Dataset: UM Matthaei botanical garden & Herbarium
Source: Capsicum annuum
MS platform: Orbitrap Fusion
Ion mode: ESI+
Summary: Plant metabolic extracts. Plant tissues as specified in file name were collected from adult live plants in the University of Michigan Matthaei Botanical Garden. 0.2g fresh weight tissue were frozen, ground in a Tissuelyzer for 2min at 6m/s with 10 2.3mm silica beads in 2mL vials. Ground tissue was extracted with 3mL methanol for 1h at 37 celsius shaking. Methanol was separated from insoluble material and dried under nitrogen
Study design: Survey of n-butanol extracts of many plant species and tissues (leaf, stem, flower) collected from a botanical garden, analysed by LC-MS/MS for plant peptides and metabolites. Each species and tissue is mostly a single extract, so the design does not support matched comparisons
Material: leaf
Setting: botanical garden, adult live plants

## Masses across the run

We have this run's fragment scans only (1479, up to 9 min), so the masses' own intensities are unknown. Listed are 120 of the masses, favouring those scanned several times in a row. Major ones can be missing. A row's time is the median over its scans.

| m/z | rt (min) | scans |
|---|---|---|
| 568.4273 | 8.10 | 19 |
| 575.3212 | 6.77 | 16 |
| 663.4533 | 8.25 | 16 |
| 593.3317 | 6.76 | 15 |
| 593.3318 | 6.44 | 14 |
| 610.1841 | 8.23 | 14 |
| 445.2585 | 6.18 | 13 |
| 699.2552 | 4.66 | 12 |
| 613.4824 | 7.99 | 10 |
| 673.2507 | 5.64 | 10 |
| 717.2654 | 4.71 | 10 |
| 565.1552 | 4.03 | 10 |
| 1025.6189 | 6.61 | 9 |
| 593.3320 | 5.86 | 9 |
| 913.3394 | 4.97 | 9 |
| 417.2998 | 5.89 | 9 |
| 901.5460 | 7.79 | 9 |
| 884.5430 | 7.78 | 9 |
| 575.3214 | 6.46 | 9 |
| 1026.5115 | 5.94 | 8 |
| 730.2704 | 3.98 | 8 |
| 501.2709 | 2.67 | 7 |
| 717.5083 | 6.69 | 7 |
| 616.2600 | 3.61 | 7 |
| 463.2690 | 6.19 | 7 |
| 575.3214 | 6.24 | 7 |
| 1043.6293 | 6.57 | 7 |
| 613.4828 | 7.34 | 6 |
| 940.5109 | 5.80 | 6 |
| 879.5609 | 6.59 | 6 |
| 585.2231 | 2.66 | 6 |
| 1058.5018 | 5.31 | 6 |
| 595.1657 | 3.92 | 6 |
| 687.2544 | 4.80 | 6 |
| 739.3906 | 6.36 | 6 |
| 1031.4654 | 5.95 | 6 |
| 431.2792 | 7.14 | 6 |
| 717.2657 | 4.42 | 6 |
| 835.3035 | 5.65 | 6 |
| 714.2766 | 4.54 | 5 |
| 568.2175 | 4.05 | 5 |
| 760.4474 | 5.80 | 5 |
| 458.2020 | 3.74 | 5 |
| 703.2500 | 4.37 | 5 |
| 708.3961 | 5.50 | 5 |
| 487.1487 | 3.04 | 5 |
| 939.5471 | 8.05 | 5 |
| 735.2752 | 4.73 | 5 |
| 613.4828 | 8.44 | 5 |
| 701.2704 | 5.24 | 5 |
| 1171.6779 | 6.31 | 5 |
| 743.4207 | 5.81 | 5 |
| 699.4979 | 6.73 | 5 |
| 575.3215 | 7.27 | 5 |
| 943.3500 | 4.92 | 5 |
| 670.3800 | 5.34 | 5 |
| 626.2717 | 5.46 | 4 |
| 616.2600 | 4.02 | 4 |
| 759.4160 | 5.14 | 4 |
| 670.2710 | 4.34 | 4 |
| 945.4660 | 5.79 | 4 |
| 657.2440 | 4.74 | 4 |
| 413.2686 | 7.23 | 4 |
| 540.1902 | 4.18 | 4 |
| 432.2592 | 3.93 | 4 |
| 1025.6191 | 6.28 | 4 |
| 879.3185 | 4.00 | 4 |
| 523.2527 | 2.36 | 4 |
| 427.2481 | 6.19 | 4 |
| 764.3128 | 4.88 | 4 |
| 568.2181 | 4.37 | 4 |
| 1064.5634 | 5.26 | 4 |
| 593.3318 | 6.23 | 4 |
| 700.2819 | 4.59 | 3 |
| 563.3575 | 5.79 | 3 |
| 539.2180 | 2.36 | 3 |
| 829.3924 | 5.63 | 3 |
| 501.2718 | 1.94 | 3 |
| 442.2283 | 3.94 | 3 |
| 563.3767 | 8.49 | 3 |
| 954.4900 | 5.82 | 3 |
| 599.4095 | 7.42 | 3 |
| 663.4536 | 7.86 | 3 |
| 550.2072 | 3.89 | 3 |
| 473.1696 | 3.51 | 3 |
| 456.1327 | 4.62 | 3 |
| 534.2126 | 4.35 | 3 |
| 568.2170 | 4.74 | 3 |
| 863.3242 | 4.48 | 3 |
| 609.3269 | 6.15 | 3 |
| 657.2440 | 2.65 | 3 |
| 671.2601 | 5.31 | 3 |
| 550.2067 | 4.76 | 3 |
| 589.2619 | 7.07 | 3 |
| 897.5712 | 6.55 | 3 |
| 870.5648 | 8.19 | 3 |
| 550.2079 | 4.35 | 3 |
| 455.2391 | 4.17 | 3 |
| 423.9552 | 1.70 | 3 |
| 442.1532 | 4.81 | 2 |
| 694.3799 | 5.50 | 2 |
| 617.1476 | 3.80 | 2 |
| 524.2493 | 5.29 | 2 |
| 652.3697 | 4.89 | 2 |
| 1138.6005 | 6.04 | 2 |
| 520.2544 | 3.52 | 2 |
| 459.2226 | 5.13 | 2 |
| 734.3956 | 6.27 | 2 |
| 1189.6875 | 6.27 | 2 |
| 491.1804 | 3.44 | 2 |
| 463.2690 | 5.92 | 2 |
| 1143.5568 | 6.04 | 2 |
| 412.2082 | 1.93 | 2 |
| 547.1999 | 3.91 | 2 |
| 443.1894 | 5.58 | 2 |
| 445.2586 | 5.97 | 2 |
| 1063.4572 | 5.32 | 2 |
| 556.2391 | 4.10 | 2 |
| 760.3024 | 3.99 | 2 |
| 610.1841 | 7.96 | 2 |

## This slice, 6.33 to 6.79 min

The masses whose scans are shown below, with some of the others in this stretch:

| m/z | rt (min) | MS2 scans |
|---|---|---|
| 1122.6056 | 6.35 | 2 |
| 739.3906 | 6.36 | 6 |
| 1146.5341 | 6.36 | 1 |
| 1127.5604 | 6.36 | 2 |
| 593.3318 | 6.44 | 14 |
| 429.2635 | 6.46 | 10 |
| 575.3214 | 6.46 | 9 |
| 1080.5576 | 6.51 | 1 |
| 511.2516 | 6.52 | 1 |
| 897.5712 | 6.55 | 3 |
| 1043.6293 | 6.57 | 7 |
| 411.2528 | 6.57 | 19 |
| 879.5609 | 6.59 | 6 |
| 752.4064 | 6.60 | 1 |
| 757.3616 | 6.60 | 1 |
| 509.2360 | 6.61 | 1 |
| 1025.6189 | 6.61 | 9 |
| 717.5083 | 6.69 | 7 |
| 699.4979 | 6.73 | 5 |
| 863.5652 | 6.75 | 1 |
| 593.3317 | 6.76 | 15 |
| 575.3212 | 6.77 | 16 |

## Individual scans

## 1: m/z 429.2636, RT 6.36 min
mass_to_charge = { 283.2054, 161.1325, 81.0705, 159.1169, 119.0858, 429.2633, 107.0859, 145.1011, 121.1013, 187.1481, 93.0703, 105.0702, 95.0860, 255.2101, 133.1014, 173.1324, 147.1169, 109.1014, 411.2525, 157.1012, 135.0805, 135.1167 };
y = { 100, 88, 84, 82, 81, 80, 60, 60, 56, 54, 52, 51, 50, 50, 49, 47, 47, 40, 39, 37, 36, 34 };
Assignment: Composition C26H37O5+; not identified further.
Annotated peaks: 81.0705 C6H9+; 93.0703 C7H9+; 95.0860 C7H11+; 105.0702 C8H9+; 107.0859 C8H11+; 109.1014 C8H13+; 119.0858 C9H11+; 121.1013 C9H13+; 133.1014 C10H13+; 135.0805 C9H11O+; 135.1167 C10H15+; 145.1011 C11H13+; 147.1169 C11H15+; 157.1012 C12H13+; 159.1169 C12H15+; 161.1325 C12H17+; 173.1324 C13H17+; 187.1481 C14H19+; 255.2101 C19H27+; 283.2054 C20H27O+; 411.2525 C26H35O4+ (H2O lost); 429.2633 precursor

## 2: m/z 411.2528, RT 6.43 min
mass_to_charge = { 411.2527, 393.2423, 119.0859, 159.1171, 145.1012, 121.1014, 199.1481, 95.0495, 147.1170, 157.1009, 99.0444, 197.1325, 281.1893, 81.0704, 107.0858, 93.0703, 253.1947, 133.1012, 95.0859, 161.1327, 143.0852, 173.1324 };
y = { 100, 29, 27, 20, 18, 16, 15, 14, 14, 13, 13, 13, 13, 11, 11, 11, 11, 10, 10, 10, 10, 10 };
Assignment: Composition C26H35O4+; not identified further.
Annotated peaks: 81.0704 C6H9+; 93.0703 C7H9+; 95.0495 C6H7O+; 95.0859 C7H11+; 99.0444 C5H7O2+; 107.0858 C8H11+; 119.0859 C9H11+; 121.1014 C9H13+; 133.1012 C10H13+; 143.0852 C11H11+; 145.1012 C11H13+; 147.1170 C11H15+; 157.1009 C12H13+; 159.1171 C12H15+; 161.1327 C12H17+; 173.1324 C13H17+; 197.1325 C15H17+; 199.1481 C15H19+; 253.1947 C19H25+; 281.1893 C20H25O+; 393.2423 C26H33O3+ (H2O lost); 411.2527 precursor

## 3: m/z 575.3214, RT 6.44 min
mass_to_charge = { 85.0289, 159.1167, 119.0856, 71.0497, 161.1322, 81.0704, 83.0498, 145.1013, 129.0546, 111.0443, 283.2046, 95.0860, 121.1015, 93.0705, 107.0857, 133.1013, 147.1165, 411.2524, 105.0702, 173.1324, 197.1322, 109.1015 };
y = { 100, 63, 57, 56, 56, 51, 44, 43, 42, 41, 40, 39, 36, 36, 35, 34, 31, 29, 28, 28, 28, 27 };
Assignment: Ion formula probably C32H47O9+.
Annotated peaks: 71.0497 C4H7O+; 81.0704 C6H9+; 83.0498 C5H7O+; 85.0289 C4H5O2+; 93.0705 C7H9+; 95.0860 C7H11+; 105.0702 C8H9+; 107.0857 C8H11+; 109.1015 C8H13+; 111.0443 C6H7O2+; 119.0856 C9H11+; 121.1015 C9H13+; 129.0546 C6H9O3+; 133.1013 C10H13+; 145.1013 C11H13+; 147.1165 C11H15+; 159.1167 C12H15+; 161.1322 C12H17+; 173.1324 C13H17+; 197.1322 C15H17+; 411.2524 C26H35O4+

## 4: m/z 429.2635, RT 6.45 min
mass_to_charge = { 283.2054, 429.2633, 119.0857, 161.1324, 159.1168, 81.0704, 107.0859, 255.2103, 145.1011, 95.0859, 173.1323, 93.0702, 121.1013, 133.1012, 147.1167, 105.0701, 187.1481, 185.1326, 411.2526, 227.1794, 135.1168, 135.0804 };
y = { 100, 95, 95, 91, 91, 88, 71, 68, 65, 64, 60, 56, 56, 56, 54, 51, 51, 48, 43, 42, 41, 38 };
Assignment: Composition C26H37O5+; not identified further.
Annotated peaks: 81.0704 C6H9+; 93.0702 C7H9+; 95.0859 C7H11+; 105.0701 C8H9+; 107.0859 C8H11+; 119.0857 C9H11+; 121.1013 C9H13+; 133.1012 C10H13+; 135.0804 C9H11O+; 135.1168 C10H15+; 145.1011 C11H13+; 147.1167 C11H15+; 159.1168 C12H15+; 161.1324 C12H17+; 173.1323 C13H17+; 185.1326 C14H17+; 187.1481 C14H19+; 227.1794 C17H23+; 255.2103 C19H27+; 283.2054 C20H27O+; 411.2526 C26H35O4+ (H2O lost); 429.2633 precursor

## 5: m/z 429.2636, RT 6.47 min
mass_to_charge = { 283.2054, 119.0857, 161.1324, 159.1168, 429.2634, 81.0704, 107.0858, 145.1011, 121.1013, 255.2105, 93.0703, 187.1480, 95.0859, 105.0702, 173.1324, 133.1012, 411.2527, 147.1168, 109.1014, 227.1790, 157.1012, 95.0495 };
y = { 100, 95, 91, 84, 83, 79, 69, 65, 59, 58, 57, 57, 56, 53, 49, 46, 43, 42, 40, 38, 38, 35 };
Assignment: Composition C26H37O5+; not identified further.
Annotated peaks: 81.0704 C6H9+; 93.0703 C7H9+; 95.0495 C6H7O+; 95.0859 C7H11+; 105.0702 C8H9+; 107.0858 C8H11+; 109.1014 C8H13+; 119.0857 C9H11+; 121.1013 C9H13+; 133.1012 C10H13+; 145.1011 C11H13+; 147.1168 C11H15+; 157.1012 C12H13+; 159.1168 C12H15+; 161.1324 C12H17+; 173.1324 C13H17+; 187.1480 C14H19+; 227.1790 C17H23+; 255.2105 C19H27+; 283.2054 C20H27O+; 411.2527 C26H35O4+ (H2O lost); 429.2634 precursor

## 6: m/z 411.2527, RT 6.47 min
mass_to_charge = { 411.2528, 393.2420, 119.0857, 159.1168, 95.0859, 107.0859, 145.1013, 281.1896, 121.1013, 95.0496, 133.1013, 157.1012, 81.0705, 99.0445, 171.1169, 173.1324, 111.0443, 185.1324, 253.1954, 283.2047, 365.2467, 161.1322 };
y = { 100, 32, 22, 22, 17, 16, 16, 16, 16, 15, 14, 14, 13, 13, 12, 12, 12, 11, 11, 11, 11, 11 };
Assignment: Composition C26H35O4+; not identified further.
Annotated peaks: 81.0705 C6H9+; 95.0496 C6H7O+; 95.0859 C7H11+; 99.0445 C5H7O2+; 107.0859 C8H11+; 111.0443 C6H7O2+; 119.0857 C9H11+; 121.1013 C9H13+; 133.1013 C10H13+; 145.1013 C11H13+; 157.1012 C12H13+; 159.1168 C12H15+; 161.1322 C12H17+; 171.1169 C13H15+; 173.1324 C13H17+; 185.1324 C14H17+; 253.1954 C19H25+; 281.1896 C20H25O+; 365.2467 C25H33O2+ (CH2O2 lost); 393.2420 C26H33O3+ (H2O lost); 411.2528 precursor

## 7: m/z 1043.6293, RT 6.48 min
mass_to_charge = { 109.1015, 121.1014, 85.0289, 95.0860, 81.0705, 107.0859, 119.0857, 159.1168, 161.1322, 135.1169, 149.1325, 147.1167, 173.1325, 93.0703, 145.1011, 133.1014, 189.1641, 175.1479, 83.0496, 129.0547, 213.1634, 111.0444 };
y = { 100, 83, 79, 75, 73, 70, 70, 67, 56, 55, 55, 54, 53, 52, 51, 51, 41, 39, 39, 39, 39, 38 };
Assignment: Formula only (level 4): C53H90N2O18, [M+H]+.
Annotated peaks: 81.0705 C6H9+; 83.0496 C5H7O+; 85.0289 C4H5O2+; 93.0703 C7H9+; 95.0860 C7H11+; 107.0859 C8H11+; 109.1015 C8H13+; 111.0444 C6H7O2+; 119.0857 C9H11+; 121.1014 C9H13+; 129.0547 C6H9O3+; 133.1014 C10H13+; 135.1169 C10H15+; 145.1011 C11H13+; 147.1167 C11H15+; 149.1325 C11H17+; 159.1168 C12H15+; 161.1322 C12H17+; 173.1325 C13H17+; 175.1479 C13H19+; 189.1641 C14H21+; 213.1634 C16H21+

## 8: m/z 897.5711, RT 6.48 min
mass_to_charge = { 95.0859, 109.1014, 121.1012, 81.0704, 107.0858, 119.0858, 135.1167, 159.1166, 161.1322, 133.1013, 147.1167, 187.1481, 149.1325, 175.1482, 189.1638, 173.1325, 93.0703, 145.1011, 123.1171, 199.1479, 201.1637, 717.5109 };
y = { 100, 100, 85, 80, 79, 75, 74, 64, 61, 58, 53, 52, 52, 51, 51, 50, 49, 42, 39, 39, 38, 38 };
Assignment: Small ions: 173.1325 C13H17+, 161.1322 C12H17+, 159.1166 C12H15+, 149.1325 C11H17+, 147.1167 C11H15+, 145.1011 C11H13+, 135.1167 C10H15+, 133.1013 C10H13+, 123.1171 C9H15+, 121.1012 C9H13+, 119.0858 C9H11+, 109.1014 C8H13+, 107.0858 C8H11+, 95.0859 C7H11+, 93.0703 C7H9+.

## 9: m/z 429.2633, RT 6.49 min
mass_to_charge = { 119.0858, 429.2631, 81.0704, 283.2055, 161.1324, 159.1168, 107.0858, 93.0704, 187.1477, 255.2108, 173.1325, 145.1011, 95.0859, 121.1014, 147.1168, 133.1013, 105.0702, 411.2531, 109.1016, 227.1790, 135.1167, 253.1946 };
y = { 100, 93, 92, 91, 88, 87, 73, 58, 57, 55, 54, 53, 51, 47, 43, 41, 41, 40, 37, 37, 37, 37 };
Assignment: Composition C26H37O5+; not identified further.
Annotated peaks: 81.0704 C6H9+; 93.0704 C7H9+; 95.0859 C7H11+; 105.0702 C8H9+; 107.0858 C8H11+; 109.1016 C8H13+; 119.0858 C9H11+; 121.1014 C9H13+; 133.1013 C10H13+; 135.1167 C10H15+; 145.1011 C11H13+; 147.1168 C11H15+; 159.1168 C12H15+; 161.1324 C12H17+; 173.1325 C13H17+; 187.1477 C14H19+; 227.1790 C17H23+; 253.1946 C19H25+; 255.2108 C19H27+; 283.2055 C20H27O+; 411.2531 C26H35O4+ (H2O lost); 429.2631 precursor

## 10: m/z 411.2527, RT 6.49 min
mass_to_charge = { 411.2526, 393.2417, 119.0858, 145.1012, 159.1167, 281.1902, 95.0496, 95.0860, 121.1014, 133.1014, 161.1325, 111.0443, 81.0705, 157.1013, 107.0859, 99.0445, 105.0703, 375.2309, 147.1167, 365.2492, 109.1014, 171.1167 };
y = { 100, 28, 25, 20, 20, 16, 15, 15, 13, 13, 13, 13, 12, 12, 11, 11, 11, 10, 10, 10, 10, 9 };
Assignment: Composition C26H35O4+; not identified further.
Annotated peaks: 81.0705 C6H9+; 95.0496 C6H7O+; 95.0860 C7H11+; 99.0445 C5H7O2+; 105.0703 C8H9+; 107.0859 C8H11+; 109.1014 C8H13+; 111.0443 C6H7O2+; 119.0858 C9H11+; 121.1014 C9H13+; 133.1014 C10H13+; 145.1012 C11H13+; 147.1167 C11H15+; 157.1013 C12H13+; 159.1167 C12H15+; 161.1325 C12H17+; 171.1167 C13H15+; 281.1902 C20H25O+; 393.2417 C26H33O3+ (H2O lost); 411.2526 precursor

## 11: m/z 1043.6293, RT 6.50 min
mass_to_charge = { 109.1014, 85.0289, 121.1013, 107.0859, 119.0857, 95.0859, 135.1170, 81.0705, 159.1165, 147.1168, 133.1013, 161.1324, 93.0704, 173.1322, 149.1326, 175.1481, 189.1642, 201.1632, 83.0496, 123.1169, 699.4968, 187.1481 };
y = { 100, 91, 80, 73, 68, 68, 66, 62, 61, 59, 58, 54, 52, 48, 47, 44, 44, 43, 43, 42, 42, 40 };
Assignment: Formula C53H90N2O18 ([M+H]+), rings plus double bonds: 10. No structure assigned.
Annotated peaks: 81.0705 C6H9+; 83.0496 C5H7O+; 85.0289 C4H5O2+; 93.0704 C7H9+; 95.0859 C7H11+; 107.0859 C8H11+; 109.1014 C8H13+; 119.0857 C9H11+; 121.1013 C9H13+; 123.1169 C9H15+; 133.1013 C10H13+; 135.1170 C10H15+; 147.1168 C11H15+; 149.1326 C11H17+; 159.1165 C12H15+; 161.1324 C12H17+; 173.1322 C13H17+; 175.1481 C13H19+; 187.1481 C14H19+; 189.1642 C14H21+; 201.1632 C15H21+

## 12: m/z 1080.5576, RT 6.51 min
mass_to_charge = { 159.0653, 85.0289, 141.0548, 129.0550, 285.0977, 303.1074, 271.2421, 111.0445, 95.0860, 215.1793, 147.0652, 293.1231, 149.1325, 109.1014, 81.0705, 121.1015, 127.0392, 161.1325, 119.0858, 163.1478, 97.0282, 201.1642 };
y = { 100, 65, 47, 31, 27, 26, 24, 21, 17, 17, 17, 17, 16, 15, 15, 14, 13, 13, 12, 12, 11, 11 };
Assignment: Ion formula probably C51H86NO23+.
Annotated peaks: 81.0705 C6H9+; 85.0289 C4H5O2+; 95.0860 C7H11+; 97.0282 C5H5O2+; 109.1014 C8H13+; 111.0445 C6H7O2+; 119.0858 C9H11+; 121.1015 C9H13+; 127.0392 C6H7O3+; 129.0550 C6H9O3+; 141.0548 C7H9O3+; 147.0652 C6H11O4+; 149.1325 C11H17+; 159.0653 C7H11O4+; 161.1325 C12H17+; 163.1478 C12H19+; 201.1642 C15H21+; 215.1793 C16H23+; 271.2421 C20H31+; 285.0977 C13H17O7+; 293.1231 C12H21O8+; 303.1074 C13H19O8+

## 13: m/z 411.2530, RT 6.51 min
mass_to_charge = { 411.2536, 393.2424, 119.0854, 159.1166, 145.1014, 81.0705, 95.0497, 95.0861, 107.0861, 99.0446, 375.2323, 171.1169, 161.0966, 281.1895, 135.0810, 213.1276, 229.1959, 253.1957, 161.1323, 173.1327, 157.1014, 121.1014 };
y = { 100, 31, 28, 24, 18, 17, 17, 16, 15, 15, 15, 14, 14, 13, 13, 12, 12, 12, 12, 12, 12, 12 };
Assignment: Composition C26H35O4+; not identified further.
Annotated peaks: 81.0705 C6H9+; 95.0497 C6H7O+; 95.0861 C7H11+; 99.0446 C5H7O2+; 107.0861 C8H11+; 119.0854 C9H11+; 121.1014 C9H13+; 135.0810 C9H11O+; 145.1014 C11H13+; 157.1014 C12H13+; 159.1166 C12H15+; 161.0966 C11H13O+; 161.1323 C12H17+; 171.1169 C13H15+; 173.1327 C13H17+; 213.1276 C15H17O+; 229.1959 C17H25+; 253.1957 C19H25+; 281.1895 C20H25O+; 375.2323 C26H31O2+ (2 H2O lost); 393.2424 C26H33O3+ (H2O lost); 411.2536 precursor

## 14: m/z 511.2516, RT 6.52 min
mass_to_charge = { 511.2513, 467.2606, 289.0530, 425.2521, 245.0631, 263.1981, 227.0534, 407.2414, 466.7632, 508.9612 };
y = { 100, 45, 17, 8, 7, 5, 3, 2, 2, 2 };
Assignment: Likely formula C24H40O10 ([M+Na]+, ion C24H40NaO10+). Class: Prenol lipids.
Annotated peaks: 227.0534 C8H12NaO6+; 245.0631 C8H14NaO7+; 263.1981 C15H28NaO2+; 289.0530 C9H14NaO9+; 407.2414 C21H36NaO6+; 425.2521 C21H38NaO7+ (C3H2O3 lost); 467.2606 C23H40NaO8+ (CO2 lost); 511.2513 precursor
Possible structures for C24H40O10 [M+Na]+ (probability): CC(CCCC1(C)C2CCC1(C)C(O)C2)COC1OC(COC(=O)CC(=O)O)C(O)C(O)C1O (0.24); something else (0.76)

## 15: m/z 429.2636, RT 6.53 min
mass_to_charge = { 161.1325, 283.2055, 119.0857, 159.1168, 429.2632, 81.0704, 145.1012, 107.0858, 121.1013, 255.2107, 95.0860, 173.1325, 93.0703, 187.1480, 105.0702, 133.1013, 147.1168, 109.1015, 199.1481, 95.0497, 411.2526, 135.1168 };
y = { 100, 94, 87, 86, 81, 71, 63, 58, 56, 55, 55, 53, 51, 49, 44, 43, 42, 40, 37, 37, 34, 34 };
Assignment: Composition C26H37O5+; not identified further.
Annotated peaks: 81.0704 C6H9+; 93.0703 C7H9+; 95.0497 C6H7O+; 95.0860 C7H11+; 105.0702 C8H9+; 107.0858 C8H11+; 109.1015 C8H13+; 119.0857 C9H11+; 121.1013 C9H13+; 133.1013 C10H13+; 135.1168 C10H15+; 145.1012 C11H13+; 147.1168 C11H15+; 159.1168 C12H15+; 161.1325 C12H17+; 173.1325 C13H17+; 187.1480 C14H19+; 199.1481 C15H19+; 255.2107 C19H27+; 283.2055 C20H27O+; 411.2526 C26H35O4+ (H2O lost); 429.2632 precursor

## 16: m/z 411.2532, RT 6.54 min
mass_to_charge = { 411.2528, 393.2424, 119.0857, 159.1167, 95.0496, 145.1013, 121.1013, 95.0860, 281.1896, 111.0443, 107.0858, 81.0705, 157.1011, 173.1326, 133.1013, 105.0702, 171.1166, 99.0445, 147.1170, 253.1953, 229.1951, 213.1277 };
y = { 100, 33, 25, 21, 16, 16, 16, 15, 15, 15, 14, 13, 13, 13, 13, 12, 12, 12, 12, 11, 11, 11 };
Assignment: Composition C26H35O4+; not identified further.
Annotated peaks: 81.0705 C6H9+; 95.0496 C6H7O+; 95.0860 C7H11+; 99.0445 C5H7O2+; 105.0702 C8H9+; 107.0858 C8H11+; 111.0443 C6H7O2+; 119.0857 C9H11+; 121.1013 C9H13+; 133.1013 C10H13+; 145.1013 C11H13+; 147.1170 C11H15+; 157.1011 C12H13+; 159.1167 C12H15+; 171.1166 C13H15+; 173.1326 C13H17+; 213.1277 C15H17O+; 229.1951 C17H25+; 253.1953 C19H25+; 281.1896 C20H25O+; 393.2424 C26H33O3+ (H2O lost); 411.2528 precursor

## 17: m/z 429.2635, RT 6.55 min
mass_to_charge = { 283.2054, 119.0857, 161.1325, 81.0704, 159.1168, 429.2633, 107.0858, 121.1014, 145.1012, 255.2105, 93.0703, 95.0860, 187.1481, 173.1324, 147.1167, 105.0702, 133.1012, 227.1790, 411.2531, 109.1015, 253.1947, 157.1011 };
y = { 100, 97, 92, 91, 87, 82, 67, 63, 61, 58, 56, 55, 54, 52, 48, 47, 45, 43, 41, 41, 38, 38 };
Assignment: Composition C26H37O5+; not identified further.
Annotated peaks: 81.0704 C6H9+; 93.0703 C7H9+; 95.0860 C7H11+; 105.0702 C8H9+; 107.0858 C8H11+; 109.1015 C8H13+; 119.0857 C9H11+; 121.1014 C9H13+; 133.1012 C10H13+; 145.1012 C11H13+; 147.1167 C11H15+; 157.1011 C12H13+; 159.1168 C12H15+; 161.1325 C12H17+; 173.1324 C13H17+; 187.1481 C14H19+; 227.1790 C17H23+; 253.1947 C19H25+; 255.2105 C19H27+; 283.2054 C20H27O+; 411.2531 C26H35O4+ (H2O lost); 429.2633 precursor

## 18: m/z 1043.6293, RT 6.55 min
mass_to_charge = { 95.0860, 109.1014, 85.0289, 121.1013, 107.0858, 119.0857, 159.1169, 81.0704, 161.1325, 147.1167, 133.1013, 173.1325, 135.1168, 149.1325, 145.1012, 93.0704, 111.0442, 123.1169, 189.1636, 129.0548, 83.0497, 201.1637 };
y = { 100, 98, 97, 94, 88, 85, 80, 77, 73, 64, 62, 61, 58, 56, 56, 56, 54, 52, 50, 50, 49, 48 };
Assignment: Best formula C53H90N2O18 as [M+H]+; not identified further.
Annotated peaks: 81.0704 C6H9+; 83.0497 C5H7O+; 85.0289 C4H5O2+; 93.0704 C7H9+; 95.0860 C7H11+; 107.0858 C8H11+; 109.1014 C8H13+; 111.0442 C6H7O2+; 119.0857 C9H11+; 121.1013 C9H13+; 123.1169 C9H15+; 129.0548 C6H9O3+; 133.1013 C10H13+; 135.1168 C10H15+; 145.1012 C11H13+; 147.1167 C11H15+; 149.1325 C11H17+; 159.1169 C12H15+; 161.1325 C12H17+; 173.1325 C13H17+; 189.1636 C14H21+; 201.1637 C15H21+

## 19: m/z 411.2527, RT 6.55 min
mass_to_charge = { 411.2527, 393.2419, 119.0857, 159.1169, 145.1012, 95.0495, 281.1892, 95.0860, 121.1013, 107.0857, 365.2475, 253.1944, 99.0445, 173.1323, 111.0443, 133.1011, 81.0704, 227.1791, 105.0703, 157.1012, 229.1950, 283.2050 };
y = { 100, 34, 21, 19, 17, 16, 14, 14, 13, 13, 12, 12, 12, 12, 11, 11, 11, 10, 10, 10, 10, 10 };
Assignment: Composition C26H35O4+; not identified further.
Annotated peaks: 81.0704 C6H9+; 95.0495 C6H7O+; 95.0860 C7H11+; 99.0445 C5H7O2+; 105.0703 C8H9+; 107.0857 C8H11+; 111.0443 C6H7O2+; 119.0857 C9H11+; 121.1013 C9H13+; 133.1011 C10H13+; 145.1012 C11H13+; 157.1012 C12H13+; 159.1169 C12H15+; 173.1323 C13H17+; 227.1791 C17H23+; 229.1950 C17H25+; 253.1944 C19H25+; 281.1892 C20H25O+; 283.2050 C20H27O+; 365.2475 C25H33O2+ (CH2O2 lost); 393.2419 C26H33O3+ (H2O lost); 411.2527 precursor

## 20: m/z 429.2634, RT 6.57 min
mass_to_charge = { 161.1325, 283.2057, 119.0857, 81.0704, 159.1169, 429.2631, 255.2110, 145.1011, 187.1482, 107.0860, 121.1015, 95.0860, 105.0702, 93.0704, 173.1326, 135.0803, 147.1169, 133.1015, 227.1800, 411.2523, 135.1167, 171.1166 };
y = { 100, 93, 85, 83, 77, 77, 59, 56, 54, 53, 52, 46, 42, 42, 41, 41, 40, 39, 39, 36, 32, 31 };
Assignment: Composition C26H37O5+; not identified further.
Annotated peaks: 81.0704 C6H9+; 93.0704 C7H9+; 95.0860 C7H11+; 105.0702 C8H9+; 107.0860 C8H11+; 119.0857 C9H11+; 121.1015 C9H13+; 133.1015 C10H13+; 135.0803 C9H11O+; 135.1167 C10H15+; 145.1011 C11H13+; 147.1169 C11H15+; 159.1169 C12H15+; 161.1325 C12H17+; 171.1166 C13H15+; 173.1326 C13H17+; 187.1482 C14H19+; 227.1800 C17H23+; 255.2110 C19H27+; 283.2057 C20H27O+; 411.2523 C26H35O4+ (H2O lost); 429.2631 precursor

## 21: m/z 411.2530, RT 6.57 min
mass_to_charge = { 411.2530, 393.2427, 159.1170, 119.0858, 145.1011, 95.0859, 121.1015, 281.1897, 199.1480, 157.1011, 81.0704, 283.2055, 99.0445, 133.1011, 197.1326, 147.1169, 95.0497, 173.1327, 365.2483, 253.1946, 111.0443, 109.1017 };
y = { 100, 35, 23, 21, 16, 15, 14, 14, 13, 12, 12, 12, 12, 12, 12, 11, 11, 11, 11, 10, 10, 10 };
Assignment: Composition C26H35O4+; not identified further.
Annotated peaks: 81.0704 C6H9+; 95.0497 C6H7O+; 95.0859 C7H11+; 99.0445 C5H7O2+; 109.1017 C8H13+; 111.0443 C6H7O2+; 119.0858 C9H11+; 121.1015 C9H13+; 133.1011 C10H13+; 145.1011 C11H13+; 147.1169 C11H15+; 157.1011 C12H13+; 159.1170 C12H15+; 173.1327 C13H17+; 197.1326 C15H17+; 199.1480 C15H19+; 253.1946 C19H25+; 281.1897 C20H25O+; 283.2055 C20H27O+; 365.2483 C25H33O2+ (CH2O2 lost); 393.2427 C26H33O3+ (H2O lost); 411.2530 precursor

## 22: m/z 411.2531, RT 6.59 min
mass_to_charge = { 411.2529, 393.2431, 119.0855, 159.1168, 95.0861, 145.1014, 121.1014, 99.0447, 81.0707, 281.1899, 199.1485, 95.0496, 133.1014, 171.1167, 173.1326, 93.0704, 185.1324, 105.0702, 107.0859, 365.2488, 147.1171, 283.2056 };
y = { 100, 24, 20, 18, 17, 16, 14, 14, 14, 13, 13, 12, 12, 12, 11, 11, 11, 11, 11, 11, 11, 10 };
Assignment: Composition C26H35O4+; not identified further.
Annotated peaks: 81.0707 C6H9+; 93.0704 C7H9+; 95.0496 C6H7O+; 95.0861 C7H11+; 99.0447 C5H7O2+; 105.0702 C8H9+; 107.0859 C8H11+; 119.0855 C9H11+; 121.1014 C9H13+; 133.1014 C10H13+; 145.1014 C11H13+; 147.1171 C11H15+; 159.1168 C12H15+; 171.1167 C13H15+; 173.1326 C13H17+; 185.1324 C14H17+; 199.1485 C15H19+; 281.1899 C20H25O+; 283.2056 C20H27O+; 365.2488 C25H33O2+ (CH2O2 lost); 393.2431 C26H33O3+ (H2O lost); 411.2529 precursor

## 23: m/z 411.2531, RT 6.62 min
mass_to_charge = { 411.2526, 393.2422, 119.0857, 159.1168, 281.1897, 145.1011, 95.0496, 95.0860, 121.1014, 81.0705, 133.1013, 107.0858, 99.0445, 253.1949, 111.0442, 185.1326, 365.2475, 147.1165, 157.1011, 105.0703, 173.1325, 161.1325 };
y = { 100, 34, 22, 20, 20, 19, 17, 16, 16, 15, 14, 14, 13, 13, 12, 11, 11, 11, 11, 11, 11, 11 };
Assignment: Composition C26H35O4+; not identified further.
Annotated peaks: 81.0705 C6H9+; 95.0496 C6H7O+; 95.0860 C7H11+; 99.0445 C5H7O2+; 105.0703 C8H9+; 107.0858 C8H11+; 111.0442 C6H7O2+; 119.0857 C9H11+; 121.1014 C9H13+; 133.1013 C10H13+; 145.1011 C11H13+; 147.1165 C11H15+; 157.1011 C12H13+; 159.1168 C12H15+; 161.1325 C12H17+; 173.1325 C13H17+; 185.1326 C14H17+; 253.1949 C19H25+; 281.1897 C20H25O+; 365.2475 C25H33O2+ (CH2O2 lost); 393.2422 C26H33O3+ (H2O lost); 411.2526 precursor

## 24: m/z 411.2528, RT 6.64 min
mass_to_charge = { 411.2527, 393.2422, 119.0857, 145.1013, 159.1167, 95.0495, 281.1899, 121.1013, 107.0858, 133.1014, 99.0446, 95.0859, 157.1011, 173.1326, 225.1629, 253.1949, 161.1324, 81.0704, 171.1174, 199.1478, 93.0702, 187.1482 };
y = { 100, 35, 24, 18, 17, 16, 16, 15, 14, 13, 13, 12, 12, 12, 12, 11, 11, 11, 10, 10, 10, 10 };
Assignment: Composition C26H35O4+; not identified further.
Annotated peaks: 81.0704 C6H9+; 93.0702 C7H9+; 95.0495 C6H7O+; 95.0859 C7H11+; 99.0446 C5H7O2+; 107.0858 C8H11+; 119.0857 C9H11+; 121.1013 C9H13+; 133.1014 C10H13+; 145.1013 C11H13+; 157.1011 C12H13+; 159.1167 C12H15+; 161.1324 C12H17+; 171.1174 C13H15+; 173.1326 C13H17+; 187.1482 C14H19+; 199.1478 C15H19+; 253.1949 C19H25+; 281.1899 C20H25O+; 393.2422 C26H33O3+ (H2O lost); 411.2527 precursor

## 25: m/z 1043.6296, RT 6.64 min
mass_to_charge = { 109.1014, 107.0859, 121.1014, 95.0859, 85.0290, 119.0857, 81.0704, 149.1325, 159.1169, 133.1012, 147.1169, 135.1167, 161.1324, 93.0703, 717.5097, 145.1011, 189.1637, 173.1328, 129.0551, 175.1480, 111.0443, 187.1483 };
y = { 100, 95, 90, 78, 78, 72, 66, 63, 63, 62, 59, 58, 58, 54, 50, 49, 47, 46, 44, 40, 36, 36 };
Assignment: Best formula C53H90N2O18 as [M+H]+; not identified further.
Annotated peaks: 81.0704 C6H9+; 85.0290 C4H5O2+; 93.0703 C7H9+; 95.0859 C7H11+; 107.0859 C8H11+; 109.1014 C8H13+; 111.0443 C6H7O2+; 119.0857 C9H11+; 121.1014 C9H13+; 129.0551 C6H9O3+; 133.1012 C10H13+; 135.1167 C10H15+; 145.1011 C11H13+; 147.1169 C11H15+; 149.1325 C11H17+; 159.1169 C12H15+; 161.1324 C12H17+; 173.1328 C13H17+; 175.1480 C13H19+; 187.1483 C14H19+; 189.1637 C14H21+; 717.5097 C34H73N2O13+

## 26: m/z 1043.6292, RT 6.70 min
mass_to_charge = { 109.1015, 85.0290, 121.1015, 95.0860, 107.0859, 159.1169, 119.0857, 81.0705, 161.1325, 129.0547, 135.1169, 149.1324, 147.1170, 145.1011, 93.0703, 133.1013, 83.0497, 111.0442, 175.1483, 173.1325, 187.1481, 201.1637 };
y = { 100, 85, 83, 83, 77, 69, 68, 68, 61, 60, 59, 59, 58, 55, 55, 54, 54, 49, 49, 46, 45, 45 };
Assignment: Ion C53H91N2O18+; neutral C53H90N2O18, RDBE 10; structure open.
Annotated peaks: 81.0705 C6H9+; 83.0497 C5H7O+; 85.0290 C4H5O2+; 93.0703 C7H9+; 95.0860 C7H11+; 107.0859 C8H11+; 109.1015 C8H13+; 111.0442 C6H7O2+; 119.0857 C9H11+; 121.1015 C9H13+; 129.0547 C6H9O3+; 133.1013 C10H13+; 135.1169 C10H15+; 145.1011 C11H13+; 147.1170 C11H15+; 149.1324 C11H17+; 159.1169 C12H15+; 161.1325 C12H17+; 173.1325 C13H17+; 175.1483 C13H19+; 187.1481 C14H19+; 201.1637 C15H21+

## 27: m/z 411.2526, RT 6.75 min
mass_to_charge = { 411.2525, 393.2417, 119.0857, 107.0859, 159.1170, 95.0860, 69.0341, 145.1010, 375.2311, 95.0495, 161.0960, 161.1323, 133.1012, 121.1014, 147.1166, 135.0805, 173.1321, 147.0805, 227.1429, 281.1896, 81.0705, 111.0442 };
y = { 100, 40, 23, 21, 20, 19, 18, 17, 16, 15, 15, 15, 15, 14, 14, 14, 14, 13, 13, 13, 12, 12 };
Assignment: Composition C26H35O4+; not identified further.
Annotated peaks: 69.0341 C4H5O+; 81.0705 C6H9+; 95.0495 C6H7O+; 95.0860 C7H11+; 107.0859 C8H11+; 111.0442 C6H7O2+; 119.0857 C9H11+; 121.1014 C9H13+; 133.1012 C10H13+; 135.0805 C9H11O+; 145.1010 C11H13+; 147.0805 C10H11O+; 147.1166 C11H15+; 159.1170 C12H15+; 161.0960 C11H13O+; 161.1323 C12H17+; 173.1321 C13H17+; 227.1429 C16H19O+; 281.1896 C20H25O+; 375.2311 C26H31O2+ (2 H2O lost); 393.2417 C26H33O3+ (H2O lost); 411.2525 precursor

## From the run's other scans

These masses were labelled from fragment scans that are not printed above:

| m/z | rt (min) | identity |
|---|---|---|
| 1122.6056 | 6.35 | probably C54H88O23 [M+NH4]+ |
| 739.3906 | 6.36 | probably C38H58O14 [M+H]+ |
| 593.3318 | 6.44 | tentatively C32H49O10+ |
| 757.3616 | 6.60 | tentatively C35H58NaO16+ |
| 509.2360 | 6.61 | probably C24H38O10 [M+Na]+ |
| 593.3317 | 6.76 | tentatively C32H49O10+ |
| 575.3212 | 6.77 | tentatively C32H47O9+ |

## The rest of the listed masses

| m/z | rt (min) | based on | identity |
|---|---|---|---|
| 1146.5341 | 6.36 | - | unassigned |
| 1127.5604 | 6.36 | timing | probably [M+Na]+ of the molecule that gives 1122.6056 (C54H88O23) |
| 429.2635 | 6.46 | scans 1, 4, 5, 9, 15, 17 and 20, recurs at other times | C26H37O5+ (perhaps background, or a peak's tail) |
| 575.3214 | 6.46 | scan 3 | tentatively C32H47O9+ |
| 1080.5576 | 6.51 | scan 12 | tentatively C51H86NO23+ |
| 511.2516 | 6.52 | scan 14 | probably C24H40O10 [M+Na]+ |
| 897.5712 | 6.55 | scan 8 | unassigned |
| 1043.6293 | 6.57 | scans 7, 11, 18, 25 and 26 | probably C53H90N2O18 [M+H]+ |
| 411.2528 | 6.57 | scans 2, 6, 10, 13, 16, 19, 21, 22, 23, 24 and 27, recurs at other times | C26H35O4+ (perhaps background, or a peak's tail) |
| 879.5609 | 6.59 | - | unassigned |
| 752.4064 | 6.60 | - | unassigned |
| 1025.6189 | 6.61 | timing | probably [M+H-H2O]+ of the molecule that gives 1043.6293 (C53H90N2O18) |
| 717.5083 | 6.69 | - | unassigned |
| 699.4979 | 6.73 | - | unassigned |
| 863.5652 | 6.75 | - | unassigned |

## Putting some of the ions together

- At 6.35 min, 2 masses probably come from one molecule, C54H88O23: 1122.6056 [M+NH4]+ and 1127.5604 [M+Na]+.
- At 6.57 min, 2 masses probably come from one molecule, C53H90N2O18: 1043.6293 [M+H]+ and 1025.6189 [M+H-H2O]+.